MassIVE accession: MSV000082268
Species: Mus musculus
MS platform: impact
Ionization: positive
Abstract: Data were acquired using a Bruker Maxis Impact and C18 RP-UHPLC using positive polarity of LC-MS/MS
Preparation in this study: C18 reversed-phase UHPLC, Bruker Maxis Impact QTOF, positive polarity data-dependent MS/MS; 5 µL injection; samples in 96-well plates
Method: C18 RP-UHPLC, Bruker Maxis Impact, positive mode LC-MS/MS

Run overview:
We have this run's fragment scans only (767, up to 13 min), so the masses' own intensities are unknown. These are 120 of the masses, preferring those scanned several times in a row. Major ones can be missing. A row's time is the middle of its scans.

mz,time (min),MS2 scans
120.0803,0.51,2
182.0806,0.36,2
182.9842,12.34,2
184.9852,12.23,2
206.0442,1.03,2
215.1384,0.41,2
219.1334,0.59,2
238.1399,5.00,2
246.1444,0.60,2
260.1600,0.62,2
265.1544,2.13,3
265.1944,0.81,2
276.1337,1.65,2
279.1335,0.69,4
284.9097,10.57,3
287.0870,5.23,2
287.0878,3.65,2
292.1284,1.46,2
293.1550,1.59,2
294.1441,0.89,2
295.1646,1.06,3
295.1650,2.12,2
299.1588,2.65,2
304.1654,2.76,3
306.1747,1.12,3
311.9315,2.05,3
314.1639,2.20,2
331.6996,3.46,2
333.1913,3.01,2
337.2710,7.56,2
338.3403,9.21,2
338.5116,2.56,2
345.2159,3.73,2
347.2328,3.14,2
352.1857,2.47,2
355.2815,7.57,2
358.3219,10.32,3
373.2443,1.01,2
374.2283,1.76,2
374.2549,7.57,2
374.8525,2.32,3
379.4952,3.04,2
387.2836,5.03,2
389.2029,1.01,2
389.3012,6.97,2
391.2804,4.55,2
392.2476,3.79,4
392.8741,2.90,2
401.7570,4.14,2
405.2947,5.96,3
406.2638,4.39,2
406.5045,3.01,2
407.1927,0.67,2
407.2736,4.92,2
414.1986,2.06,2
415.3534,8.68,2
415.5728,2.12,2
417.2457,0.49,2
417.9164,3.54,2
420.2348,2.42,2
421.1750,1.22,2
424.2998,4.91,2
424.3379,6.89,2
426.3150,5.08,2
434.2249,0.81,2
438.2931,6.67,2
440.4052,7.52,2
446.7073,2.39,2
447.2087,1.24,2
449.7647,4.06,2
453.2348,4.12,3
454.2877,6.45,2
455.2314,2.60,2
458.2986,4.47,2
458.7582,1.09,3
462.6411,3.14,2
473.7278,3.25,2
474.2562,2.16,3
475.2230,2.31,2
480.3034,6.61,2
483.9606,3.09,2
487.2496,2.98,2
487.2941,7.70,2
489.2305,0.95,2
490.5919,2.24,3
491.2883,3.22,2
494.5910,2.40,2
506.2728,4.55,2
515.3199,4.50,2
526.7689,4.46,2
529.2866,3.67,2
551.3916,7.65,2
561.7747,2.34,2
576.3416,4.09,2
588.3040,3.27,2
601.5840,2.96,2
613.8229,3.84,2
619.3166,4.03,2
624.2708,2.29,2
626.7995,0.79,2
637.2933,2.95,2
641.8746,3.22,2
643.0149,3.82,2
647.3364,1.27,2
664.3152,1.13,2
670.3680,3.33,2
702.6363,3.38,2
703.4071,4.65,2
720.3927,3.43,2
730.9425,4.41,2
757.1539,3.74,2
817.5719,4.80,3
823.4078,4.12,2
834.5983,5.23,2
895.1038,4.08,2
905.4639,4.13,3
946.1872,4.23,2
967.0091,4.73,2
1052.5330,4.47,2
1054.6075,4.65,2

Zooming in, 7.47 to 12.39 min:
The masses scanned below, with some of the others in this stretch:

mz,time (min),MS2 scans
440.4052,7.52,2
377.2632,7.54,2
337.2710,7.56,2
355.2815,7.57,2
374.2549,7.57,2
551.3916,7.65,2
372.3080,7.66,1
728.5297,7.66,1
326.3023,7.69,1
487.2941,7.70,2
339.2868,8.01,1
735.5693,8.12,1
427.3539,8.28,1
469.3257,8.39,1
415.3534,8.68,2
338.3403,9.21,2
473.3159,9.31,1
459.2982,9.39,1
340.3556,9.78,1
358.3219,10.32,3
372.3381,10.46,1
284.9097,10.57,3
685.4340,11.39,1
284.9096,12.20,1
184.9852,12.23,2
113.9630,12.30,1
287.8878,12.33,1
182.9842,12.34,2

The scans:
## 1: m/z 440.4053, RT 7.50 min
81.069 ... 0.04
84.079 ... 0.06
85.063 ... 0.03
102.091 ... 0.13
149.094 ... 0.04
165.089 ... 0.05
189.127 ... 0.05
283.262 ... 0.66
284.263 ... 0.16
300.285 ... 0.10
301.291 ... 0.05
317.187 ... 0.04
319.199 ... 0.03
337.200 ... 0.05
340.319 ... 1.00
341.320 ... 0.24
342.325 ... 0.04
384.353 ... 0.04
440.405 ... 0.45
Likely formula C27H53NO3 ([M+H]+, ion C27H54NO3+). Likely class: Fatty Acyls.
Structure candidates for C27H53NO3 [M+H]+, most likely first:
  CCCCCCCCCCCCCCCC(=O)OCCN1C(C)(C)CC(O)CC1(C)C (in silico), p=0.21
  none of these, p=0.79
Assigned peaks:
  440.405 C27H54NO3+ precursor
  340.319 C21H42NO2+
  283.262 C18H35O2+
  189.127 C13H17O+
  165.089 C10H13O2+
  102.091 C5H12NO+
  84.079 C5H10N+

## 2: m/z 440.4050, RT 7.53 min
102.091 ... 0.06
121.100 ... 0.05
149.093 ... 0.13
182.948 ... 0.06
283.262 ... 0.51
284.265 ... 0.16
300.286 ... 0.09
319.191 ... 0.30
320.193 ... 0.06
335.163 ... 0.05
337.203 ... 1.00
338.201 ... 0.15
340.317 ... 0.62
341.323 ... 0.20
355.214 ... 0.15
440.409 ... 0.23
Composition C27H54NO3+; not identified further. This scan alone may not settle the call. Some main peaks are unassigned, so the spectrum may be mixed.

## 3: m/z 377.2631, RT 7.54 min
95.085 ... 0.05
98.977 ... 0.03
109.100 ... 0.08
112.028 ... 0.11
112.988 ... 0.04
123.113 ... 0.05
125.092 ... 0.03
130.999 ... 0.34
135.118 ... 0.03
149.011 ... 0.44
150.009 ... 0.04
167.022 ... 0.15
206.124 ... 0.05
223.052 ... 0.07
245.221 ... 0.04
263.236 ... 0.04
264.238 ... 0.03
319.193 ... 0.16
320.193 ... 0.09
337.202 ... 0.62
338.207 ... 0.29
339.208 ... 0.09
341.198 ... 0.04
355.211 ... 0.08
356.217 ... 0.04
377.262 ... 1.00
Composition C21H38NaO4+; not identified further. This ion alone may not settle the call. Some main peaks are unassigned, so the spectrum may be mixed.

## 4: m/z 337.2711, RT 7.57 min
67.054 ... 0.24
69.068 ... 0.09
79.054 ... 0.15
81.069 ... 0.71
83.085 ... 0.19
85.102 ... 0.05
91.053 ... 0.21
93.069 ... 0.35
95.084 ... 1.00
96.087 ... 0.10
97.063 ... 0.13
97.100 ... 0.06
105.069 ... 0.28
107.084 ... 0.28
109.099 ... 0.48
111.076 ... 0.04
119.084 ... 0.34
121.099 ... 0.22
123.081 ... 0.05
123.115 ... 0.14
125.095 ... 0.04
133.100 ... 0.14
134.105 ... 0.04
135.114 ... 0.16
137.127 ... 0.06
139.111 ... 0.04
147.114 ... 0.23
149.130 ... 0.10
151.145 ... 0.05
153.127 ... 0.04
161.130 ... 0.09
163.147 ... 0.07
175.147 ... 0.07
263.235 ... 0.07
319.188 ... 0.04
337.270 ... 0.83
Tentatively the lipid MG 18:2 (C21H38O4, [M+H-H2O]+).
Assigned peaks:
  337.270 C21H37O3+ precursor
  263.235 C18H31O+ (loss of C3H6O2)
  175.147 C13H19+
  163.147 C12H19+
  161.130 C12H17+
  133.100 C10H13+
  123.115 C9H15+
  123.081 C8H11O+
  121.099 C9H13+
  119.084 C9H11+
  109.099 C8H13+
  107.084 C8H11+
  105.069 C8H9+
  97.100 C7H13+
  97.063 C6H9O+
  95.084 C7H11+
  93.069 C7H9+
  91.053 C7H7+
  85.102 C6H13+
  83.085 C6H11+
  81.069 C6H9+
  79.054 C6H7+
  69.068 C5H9+
  67.054 C5H7+

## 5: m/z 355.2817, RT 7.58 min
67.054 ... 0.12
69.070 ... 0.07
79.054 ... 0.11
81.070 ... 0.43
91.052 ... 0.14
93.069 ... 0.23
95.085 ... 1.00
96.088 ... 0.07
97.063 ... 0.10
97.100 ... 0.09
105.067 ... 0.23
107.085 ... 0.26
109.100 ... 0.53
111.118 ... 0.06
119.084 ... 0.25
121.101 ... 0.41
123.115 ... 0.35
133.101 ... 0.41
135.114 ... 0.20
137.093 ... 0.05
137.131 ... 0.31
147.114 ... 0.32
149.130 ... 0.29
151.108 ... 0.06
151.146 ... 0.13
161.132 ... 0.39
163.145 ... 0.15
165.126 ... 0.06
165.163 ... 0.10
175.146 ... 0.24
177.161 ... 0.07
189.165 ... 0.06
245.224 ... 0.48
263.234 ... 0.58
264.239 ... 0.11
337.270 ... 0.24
Appears at about the same time as scan 4, and together they fit one molecule, C21H38O4, as [M+H-H2O]+ there and [M+H]+ here. That would make the ion C21H39O4+.
Assigned peaks:
  337.270 C21H37O3+ (loss of H2O)
  263.234 C18H31O+ (loss of C3H8O3)
  245.224 C18H29+
  175.146 C13H19+
  165.163 C12H21+
  165.126 C11H17O+
  161.132 C12H17+
  149.130 C11H17+
  137.131 C10H17+
  133.101 C10H13+
  123.115 C9H15+
  121.101 C9H13+
  119.084 C9H11+
  109.100 C8H13+
  107.085 C8H11+
  97.100 C7H13+
  97.063 C6H9O+
  95.085 C7H11+
  93.069 C7H9+
  91.052 C7H7+
  81.070 C6H9+
  79.054 C6H7+
  69.070 C5H9+
  67.054 C5H7+

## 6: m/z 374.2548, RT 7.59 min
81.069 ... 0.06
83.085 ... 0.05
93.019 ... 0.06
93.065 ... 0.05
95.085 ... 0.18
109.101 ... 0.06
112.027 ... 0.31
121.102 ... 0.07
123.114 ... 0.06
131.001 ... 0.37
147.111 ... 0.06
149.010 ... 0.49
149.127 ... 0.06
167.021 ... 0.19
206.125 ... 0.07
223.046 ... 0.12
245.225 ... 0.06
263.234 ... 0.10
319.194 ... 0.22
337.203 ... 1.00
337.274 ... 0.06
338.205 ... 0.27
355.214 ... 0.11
Low-mass fragments fit 149.127 C6H17N2O2+, 147.111 C6H15N2O2+, 121.102 C9H13+, 109.101 C8H13+, 83.085 C6H11+.

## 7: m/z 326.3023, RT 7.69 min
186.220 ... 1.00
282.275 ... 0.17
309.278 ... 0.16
Composition C20H40NO2+; not identified further.
Assigned peaks:
  309.278 C20H37O2+ (loss of NH3)
  186.220 C12H28N+

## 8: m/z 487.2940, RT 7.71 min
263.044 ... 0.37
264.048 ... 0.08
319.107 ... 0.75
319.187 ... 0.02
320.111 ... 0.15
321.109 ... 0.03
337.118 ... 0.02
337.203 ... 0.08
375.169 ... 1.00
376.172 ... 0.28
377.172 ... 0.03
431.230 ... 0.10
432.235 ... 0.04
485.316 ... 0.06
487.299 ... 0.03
[M+H]+ of C29H43O4P; best candidate, uncertain: CC(C)(C)c1cc2c(c(C(C)(C)C)c1)OP(=O)(O)Oc1c(cc(C(C)(C)C)cc1C(C)(C)C)C2. Likely class: Organic phosphoric acids and derivatives.
Structure candidates for C29H43O4P [M+H]+, most likely first:
  CC(C)(C)c1cc2c(c(C(C)(C)C)c1)OP(=O)(O)Oc1c(cc(C(C)(C)C)cc1C(C)(C)C)C2, p=0.52
  CC(C)(C)c1ccc2c(C(C)(C)C)c1Cc1c(C(C)(C)C)ccc(c1C(C)(C)C)OP(=O)(O)O2, p=0.04
  COP1(=O)Oc2c(cc(C(C)(C)C)cc2C(C)(C)C)-c2cc(C(C)(C)C)cc(C(C)(C)C)c2O1, p=0.04
  CC(C)(C)c1cc2c(c(C(C)(C)C)c1)Cc1c(cc(C(C)(C)C)cc1C(C)(C)C)OP(=O)(O)O2, p=0.04
  none of these, p=0.36
Assigned peaks:
  487.299 C29H44O4P+ precursor
  431.230 C25H36O4P+ (loss of C4H8)
  375.169 C21H28O4P+
  319.107 C17H20O4P+
  263.044 C13H12O4P+

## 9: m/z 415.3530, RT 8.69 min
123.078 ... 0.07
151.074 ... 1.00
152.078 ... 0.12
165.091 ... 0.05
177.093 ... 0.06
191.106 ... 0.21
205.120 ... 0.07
Likely formula C28H46O2 ([M+H]+, ion C28H47O2+). Likely class: Prenol lipids.
Structure candidates for C28H46O2 [M+H]+, most likely first:
  CC(C)=CCCC(C)CCCC(C)CCCC1(C)CCc2cc(O)c(C)c(C)c2O1, p=0.19
  CC(C)=CCCC(C)CCCC(C)CCCC1(C)CCc2c(C)c(O)cc(C)c2O1, p=0.13
  none of these, p=0.68
Assigned peaks:
  205.120 C13H17O2+
  191.106 C12H15O2+
  165.091 C10H13O2+
  151.074 C9H11O2+

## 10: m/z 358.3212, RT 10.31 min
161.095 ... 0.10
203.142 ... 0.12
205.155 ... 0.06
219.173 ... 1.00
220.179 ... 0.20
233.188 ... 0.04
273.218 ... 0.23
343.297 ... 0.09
Formula candidates: C23H40N3+ 0.59.

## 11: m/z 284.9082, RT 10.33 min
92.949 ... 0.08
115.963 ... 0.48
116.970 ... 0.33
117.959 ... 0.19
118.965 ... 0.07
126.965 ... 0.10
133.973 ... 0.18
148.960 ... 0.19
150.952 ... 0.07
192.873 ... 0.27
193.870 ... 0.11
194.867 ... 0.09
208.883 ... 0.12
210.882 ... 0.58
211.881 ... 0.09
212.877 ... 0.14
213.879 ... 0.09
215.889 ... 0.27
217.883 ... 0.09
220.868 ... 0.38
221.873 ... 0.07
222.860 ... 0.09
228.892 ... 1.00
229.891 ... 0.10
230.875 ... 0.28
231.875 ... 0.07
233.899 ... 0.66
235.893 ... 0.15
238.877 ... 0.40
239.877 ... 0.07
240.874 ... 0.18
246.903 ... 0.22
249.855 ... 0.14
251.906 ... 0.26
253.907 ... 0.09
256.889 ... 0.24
Reads as inorganic or metal-containing ion.

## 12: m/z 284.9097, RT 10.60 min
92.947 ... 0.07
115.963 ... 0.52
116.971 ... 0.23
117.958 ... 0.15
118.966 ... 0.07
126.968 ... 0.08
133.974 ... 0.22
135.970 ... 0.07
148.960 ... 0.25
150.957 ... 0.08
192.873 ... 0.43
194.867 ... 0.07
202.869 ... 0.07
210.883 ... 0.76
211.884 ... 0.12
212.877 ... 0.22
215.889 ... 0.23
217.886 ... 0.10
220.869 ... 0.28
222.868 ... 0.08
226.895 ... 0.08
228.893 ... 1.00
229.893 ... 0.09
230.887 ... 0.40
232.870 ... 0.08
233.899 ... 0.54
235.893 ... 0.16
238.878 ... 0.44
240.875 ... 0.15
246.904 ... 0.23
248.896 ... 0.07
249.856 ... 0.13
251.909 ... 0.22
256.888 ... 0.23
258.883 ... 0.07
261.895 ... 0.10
Reads as inorganic or metal-containing ion.

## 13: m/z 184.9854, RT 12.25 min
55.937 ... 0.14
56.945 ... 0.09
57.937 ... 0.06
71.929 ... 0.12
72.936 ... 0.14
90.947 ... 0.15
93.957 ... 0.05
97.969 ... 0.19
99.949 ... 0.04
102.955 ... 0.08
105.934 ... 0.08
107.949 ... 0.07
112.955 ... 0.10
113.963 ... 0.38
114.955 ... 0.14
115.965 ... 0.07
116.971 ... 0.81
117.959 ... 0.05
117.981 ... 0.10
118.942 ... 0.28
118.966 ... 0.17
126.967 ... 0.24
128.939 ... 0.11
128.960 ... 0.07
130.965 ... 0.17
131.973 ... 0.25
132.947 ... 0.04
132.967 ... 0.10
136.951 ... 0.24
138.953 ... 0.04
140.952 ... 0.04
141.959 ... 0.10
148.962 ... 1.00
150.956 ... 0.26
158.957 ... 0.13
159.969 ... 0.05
Reads as inorganic or metal-containing ion.

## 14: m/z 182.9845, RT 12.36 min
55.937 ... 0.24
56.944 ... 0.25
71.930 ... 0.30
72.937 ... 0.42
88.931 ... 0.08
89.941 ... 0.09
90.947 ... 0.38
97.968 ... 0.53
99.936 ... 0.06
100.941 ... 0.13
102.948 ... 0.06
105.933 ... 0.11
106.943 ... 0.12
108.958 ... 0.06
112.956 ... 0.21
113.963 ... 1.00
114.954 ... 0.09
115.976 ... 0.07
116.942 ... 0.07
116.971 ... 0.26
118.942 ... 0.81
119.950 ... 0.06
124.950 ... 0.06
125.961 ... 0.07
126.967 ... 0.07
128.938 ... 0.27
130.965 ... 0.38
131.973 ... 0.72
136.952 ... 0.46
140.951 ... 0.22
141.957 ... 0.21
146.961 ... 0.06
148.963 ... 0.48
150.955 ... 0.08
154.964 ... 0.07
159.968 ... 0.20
Reads as inorganic or metal-containing ion.

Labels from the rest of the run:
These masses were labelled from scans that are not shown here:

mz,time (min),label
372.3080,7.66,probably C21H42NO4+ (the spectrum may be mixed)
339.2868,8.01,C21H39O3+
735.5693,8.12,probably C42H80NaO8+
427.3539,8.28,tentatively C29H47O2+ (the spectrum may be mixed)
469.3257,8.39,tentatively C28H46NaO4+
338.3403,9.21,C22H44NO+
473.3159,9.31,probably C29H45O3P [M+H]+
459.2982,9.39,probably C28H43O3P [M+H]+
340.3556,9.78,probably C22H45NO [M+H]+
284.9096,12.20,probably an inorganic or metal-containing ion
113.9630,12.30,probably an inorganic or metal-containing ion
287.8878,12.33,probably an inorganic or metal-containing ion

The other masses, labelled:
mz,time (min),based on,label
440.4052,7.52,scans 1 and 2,probably C27H53NO3 [M+H]+
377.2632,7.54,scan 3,probably C21H38NaO4+ (the spectrum may be mixed)
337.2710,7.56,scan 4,"tentatively MG 18:2, C21H38O4 [M+H-H2O]+"
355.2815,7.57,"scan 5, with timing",probably [M+H]+ of the molecule that gives 337.2710 (tentatively MG 18:2)
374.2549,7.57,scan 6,unknown
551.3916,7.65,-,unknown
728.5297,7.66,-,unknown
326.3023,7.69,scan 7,C20H40NO2+
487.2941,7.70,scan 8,"tentatively CC(C)(C)c1cc2c(c(C(C)(C)C)c1)OP(=O)(O)Oc1c(cc(C(C)(C)C)cc1C(C)(C)C)C2, C29H43O4P [M+H]+, usually a lab contaminant"
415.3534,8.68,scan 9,probably C28H46O2 [M+H]+
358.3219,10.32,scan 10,unknown
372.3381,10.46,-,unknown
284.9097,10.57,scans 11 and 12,probably an inorganic or metal-containing ion
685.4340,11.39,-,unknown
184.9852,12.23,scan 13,probably an inorganic or metal-containing ion
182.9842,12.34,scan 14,probably an inorganic or metal-containing ion

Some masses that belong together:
- At 7.56 min, 2 masses probably come from one molecule, tentatively MG 18:2 (C21H38O4): 337.2710 [M+H-H2O]+ and 355.2815 [M+H]+.